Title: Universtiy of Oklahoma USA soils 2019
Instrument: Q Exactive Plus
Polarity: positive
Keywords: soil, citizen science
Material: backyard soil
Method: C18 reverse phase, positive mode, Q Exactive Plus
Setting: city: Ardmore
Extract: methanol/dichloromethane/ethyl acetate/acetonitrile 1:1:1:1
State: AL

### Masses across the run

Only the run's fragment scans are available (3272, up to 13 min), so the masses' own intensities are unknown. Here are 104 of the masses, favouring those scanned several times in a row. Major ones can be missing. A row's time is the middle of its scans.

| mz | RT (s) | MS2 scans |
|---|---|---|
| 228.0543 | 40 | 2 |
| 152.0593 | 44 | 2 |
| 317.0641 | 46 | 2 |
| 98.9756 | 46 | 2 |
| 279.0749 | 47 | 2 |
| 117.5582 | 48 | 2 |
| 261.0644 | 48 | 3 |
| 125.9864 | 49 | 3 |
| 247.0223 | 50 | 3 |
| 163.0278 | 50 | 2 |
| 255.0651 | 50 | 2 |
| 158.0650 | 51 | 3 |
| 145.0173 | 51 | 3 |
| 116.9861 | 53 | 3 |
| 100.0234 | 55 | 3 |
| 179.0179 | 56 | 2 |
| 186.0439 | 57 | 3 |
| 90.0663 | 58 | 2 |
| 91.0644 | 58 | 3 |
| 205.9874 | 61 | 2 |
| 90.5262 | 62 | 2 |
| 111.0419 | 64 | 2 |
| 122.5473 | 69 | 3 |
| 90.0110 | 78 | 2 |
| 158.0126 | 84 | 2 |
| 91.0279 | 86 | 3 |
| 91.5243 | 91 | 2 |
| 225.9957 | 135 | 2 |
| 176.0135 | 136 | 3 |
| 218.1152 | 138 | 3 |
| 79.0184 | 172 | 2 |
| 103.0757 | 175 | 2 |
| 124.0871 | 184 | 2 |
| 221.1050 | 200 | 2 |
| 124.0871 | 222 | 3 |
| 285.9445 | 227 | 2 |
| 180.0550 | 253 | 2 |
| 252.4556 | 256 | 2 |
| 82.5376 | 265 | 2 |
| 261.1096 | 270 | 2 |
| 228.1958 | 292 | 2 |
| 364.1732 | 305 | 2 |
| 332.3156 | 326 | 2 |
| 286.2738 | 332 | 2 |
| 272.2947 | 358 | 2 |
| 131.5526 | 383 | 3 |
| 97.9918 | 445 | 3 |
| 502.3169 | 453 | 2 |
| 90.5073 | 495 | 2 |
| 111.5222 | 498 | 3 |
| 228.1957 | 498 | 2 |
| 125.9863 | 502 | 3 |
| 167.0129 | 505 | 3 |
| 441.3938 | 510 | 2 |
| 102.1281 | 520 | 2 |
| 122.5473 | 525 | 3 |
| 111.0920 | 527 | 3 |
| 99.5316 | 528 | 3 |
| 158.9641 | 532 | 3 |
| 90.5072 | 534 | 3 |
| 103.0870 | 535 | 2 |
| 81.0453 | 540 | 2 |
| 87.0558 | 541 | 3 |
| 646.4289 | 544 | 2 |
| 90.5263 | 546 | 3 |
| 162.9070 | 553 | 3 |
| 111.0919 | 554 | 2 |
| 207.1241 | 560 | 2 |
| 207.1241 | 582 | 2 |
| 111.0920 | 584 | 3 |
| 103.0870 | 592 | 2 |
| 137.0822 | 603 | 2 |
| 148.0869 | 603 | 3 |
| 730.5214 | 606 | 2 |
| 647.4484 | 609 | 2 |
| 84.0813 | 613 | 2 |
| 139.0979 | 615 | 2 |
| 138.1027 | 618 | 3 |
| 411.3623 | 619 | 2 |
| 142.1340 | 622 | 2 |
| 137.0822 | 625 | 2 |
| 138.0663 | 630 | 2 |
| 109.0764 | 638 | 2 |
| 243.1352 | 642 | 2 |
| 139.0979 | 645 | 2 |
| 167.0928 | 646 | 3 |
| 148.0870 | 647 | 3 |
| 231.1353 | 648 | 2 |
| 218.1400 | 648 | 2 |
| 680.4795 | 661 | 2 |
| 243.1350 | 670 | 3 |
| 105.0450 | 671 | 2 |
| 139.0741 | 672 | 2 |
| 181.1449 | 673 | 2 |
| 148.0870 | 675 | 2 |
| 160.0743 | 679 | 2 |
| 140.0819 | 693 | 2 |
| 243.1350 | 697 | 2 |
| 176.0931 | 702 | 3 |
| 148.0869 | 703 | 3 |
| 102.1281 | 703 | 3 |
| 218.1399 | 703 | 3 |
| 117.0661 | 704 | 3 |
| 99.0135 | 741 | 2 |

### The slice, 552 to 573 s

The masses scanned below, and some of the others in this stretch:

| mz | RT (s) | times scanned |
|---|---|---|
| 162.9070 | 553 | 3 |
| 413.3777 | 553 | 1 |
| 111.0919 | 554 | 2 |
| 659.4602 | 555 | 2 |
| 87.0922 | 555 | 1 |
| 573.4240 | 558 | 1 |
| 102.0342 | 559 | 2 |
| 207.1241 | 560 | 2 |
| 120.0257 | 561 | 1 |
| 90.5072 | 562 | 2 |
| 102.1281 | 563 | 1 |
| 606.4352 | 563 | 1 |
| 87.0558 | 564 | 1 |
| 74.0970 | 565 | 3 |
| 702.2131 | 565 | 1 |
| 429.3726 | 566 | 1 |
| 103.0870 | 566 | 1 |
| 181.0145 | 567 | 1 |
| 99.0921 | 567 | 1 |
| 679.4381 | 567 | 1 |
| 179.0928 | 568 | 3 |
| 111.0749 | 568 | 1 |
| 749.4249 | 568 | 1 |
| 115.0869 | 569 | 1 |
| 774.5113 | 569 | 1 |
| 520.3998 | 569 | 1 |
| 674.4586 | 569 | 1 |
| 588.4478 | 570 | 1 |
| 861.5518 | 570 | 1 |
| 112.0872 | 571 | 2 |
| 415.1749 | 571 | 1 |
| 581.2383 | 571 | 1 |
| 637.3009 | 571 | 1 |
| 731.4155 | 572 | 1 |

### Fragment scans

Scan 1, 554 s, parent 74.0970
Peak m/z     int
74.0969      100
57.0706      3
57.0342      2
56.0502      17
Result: Ion formula probably C4H12N+.

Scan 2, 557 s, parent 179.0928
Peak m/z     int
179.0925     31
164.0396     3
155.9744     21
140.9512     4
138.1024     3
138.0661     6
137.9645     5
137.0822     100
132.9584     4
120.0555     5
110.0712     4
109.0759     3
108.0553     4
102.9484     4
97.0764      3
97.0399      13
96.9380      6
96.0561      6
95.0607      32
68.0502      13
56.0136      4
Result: The ion is C8H11N4O+. This scan alone may not settle the call.
Fragment ions:
  68.0502 C4H6N+
  95.0607 C5H7N2+ (C3H4N2O lost)
  96.0561 C4H6N3+ (C4H5NO lost)
  97.0399 C4H5N2O+ (C4H6N2 lost)
  110.0712 C5H8N3+ (C3H3NO lost)
  120.0555 C6H6N3+ (C2H5NO lost)
  137.0822 C6H9N4+ (C2H2O lost)
  138.0661 C6H8N3O+ (C2H3N lost)
  179.0925 precursor

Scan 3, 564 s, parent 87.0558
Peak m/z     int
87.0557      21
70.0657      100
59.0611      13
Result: Ion formula probably C3H7N2O+. This spectrum alone may not be enough to confirm it.

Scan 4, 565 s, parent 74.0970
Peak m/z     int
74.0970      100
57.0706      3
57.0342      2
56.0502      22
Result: Ion formula probably C4H12N+.

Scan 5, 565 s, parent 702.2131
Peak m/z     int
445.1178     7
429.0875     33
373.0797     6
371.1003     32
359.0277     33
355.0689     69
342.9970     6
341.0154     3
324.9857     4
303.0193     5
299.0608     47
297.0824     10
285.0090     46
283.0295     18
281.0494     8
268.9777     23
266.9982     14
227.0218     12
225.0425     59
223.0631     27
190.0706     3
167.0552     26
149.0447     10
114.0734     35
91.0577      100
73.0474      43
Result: Reads as siloxane background ion.

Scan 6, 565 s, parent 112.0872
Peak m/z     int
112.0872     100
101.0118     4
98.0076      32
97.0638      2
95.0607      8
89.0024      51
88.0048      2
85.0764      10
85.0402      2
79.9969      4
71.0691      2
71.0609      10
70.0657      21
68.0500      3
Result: C5H10N3+; most likely C5H9N3 as [M+H]+. No structure assigned.

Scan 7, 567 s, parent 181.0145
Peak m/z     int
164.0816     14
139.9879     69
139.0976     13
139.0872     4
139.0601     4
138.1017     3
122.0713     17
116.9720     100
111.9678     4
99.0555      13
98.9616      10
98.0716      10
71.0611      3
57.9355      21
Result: Reads as inorganic or metal-containing ion.

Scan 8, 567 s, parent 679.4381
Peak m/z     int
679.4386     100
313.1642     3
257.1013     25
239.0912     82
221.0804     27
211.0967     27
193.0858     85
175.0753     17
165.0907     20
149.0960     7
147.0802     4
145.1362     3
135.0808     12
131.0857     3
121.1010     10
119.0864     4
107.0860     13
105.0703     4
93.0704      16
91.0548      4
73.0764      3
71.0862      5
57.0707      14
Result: Fragments with one fitting formula: 135.0808 C9H11O+, 121.1010 C9H13+, 107.0860 C8H11+, 105.0703 C8H9+, 93.0704 C7H9+, 71.0862 C5H11+, 57.0707 C4H9+. Candidate ion formulas, none certain: C36H64NaO10+ 0.16. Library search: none.

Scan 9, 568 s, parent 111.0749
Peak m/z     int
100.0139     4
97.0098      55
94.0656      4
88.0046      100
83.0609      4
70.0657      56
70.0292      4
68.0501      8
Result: Formula: undetermined. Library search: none.

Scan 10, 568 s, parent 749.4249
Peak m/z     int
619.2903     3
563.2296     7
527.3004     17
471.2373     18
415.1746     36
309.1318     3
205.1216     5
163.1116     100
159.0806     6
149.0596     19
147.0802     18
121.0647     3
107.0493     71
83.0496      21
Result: Candidate ion formulas, none certain: C44H61O10+ 0.58. If right, neutral C44H60O10, [M+H]+. Assuming C44H61O10+: peaks explained: 563.2296 C32H35O9+, 527.3004 C31H43O7+, 471.2373 C27H35O7+, 415.1746 C23H27O7+, 163.1116 C11H15O+, 159.0806 C11H11O+, 149.0596 C9H9O2+, 147.0802 C10H11O+, 107.0493 C7H7O+, 83.0496 C5H7O+. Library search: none.

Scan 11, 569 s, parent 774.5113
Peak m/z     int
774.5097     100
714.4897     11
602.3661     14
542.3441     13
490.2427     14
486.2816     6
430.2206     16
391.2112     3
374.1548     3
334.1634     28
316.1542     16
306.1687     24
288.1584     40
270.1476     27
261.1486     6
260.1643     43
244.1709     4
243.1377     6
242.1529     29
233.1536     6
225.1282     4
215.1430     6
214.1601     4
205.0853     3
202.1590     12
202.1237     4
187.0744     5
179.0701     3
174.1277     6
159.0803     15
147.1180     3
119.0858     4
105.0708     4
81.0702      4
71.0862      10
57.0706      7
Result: Neutral losses: C2H4O2 to 714.4897. Fragments with one fitting formula: 174.1277 C12H16N+, 147.1180 C11H15+, 119.0858 C9H11+, 105.0708 C8H9+, 81.0702 C6H9+, 71.0862 C5H11+, 57.0706 C4H9+. Formula: undetermined. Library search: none.

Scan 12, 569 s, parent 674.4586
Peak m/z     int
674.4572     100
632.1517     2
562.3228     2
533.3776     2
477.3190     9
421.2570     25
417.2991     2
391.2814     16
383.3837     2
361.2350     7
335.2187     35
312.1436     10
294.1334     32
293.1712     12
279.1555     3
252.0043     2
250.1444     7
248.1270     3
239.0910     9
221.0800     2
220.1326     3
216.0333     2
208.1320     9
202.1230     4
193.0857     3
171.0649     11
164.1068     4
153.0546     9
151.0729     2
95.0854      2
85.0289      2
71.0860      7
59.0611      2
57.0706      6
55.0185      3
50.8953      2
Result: Fragments with one fitting formula: 95.0854 C7H11+, 85.0289 C4H5O2+, 71.0860 C5H11+, 59.0611 C2H7N2+, 57.0706 C4H9+, 55.0185 C3H3O+. Formula: undetermined. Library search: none.

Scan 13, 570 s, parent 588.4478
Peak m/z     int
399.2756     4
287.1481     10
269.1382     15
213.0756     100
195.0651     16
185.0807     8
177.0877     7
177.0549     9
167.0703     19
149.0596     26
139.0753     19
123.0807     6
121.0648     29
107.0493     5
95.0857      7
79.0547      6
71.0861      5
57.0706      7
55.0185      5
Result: C32H62NO8+; most likely C32H58O8 as [M+NH4]+. No structure assigned. Class: Carboxylic acids and derivatives.
Fragment ions:
  55.0185 C3H3O+
  57.0706 C4H9+
  71.0861 C5H11+
  79.0547 C6H7+
  95.0857 C7H11+
  107.0493 C7H7O+
  121.0648 C8H9O+
  123.0807 C8H11O+
  139.0753 C8H11O2+
  149.0596 C9H9O2+
  167.0703 C9H11O3+
  177.0549 C10H9O3+
  185.0807 C9H13O4+
  195.0651 C10H11O4+
  213.0756 C10H13O5+
  269.1382 C14H21O5+
  287.1481 C14H23O6+
  399.2756 C22H39O6+
Structure candidates for C32H58O8 [M+NH4]+, most likely first:
  tris(2-ethylhexyl) 2-acetyloxypropane-1,2,3-tricarboxylate, CCCCC(CC)COC(=O)CC(CC(=O)OCC(CC)CCCC)(OC(C)=O)C(=O)OCC(CC)CCCC 0.27
  something else 0.73

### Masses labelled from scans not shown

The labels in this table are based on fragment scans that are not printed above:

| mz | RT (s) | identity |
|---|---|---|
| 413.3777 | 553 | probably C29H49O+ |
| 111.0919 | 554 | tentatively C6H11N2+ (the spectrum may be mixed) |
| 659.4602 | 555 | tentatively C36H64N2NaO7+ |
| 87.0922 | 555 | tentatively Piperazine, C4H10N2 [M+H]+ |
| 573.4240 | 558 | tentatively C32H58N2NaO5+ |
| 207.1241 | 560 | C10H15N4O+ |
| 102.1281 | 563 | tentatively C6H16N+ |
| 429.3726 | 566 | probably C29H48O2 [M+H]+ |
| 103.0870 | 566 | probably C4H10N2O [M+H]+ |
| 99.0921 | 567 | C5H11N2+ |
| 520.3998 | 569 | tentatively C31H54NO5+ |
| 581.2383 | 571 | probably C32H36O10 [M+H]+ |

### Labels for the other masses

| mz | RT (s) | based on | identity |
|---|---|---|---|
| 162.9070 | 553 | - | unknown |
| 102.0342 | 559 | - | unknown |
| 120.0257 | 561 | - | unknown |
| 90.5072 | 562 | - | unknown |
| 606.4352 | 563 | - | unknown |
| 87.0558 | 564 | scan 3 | tentatively C3H7N2O+ |
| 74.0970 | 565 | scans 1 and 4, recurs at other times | tentatively C4H12N+ (perhaps background, or a peak's tail) |
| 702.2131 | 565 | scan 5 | probably a siloxane background ion |
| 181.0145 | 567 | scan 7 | probably an inorganic or metal-containing ion |
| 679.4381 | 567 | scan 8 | unknown |
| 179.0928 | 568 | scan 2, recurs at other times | probably C8H11N4O+ (perhaps background, or a peak's tail) |
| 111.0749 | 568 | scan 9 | unknown |
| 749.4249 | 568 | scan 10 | unknown |
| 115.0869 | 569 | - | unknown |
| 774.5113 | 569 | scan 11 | unknown |
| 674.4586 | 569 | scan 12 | unknown |
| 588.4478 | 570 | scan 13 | probably C32H58O8 [M+NH4]+ |
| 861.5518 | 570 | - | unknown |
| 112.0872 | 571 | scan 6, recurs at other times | probably C5H9N3 [M+H]+ (perhaps background, or a peak's tail) |
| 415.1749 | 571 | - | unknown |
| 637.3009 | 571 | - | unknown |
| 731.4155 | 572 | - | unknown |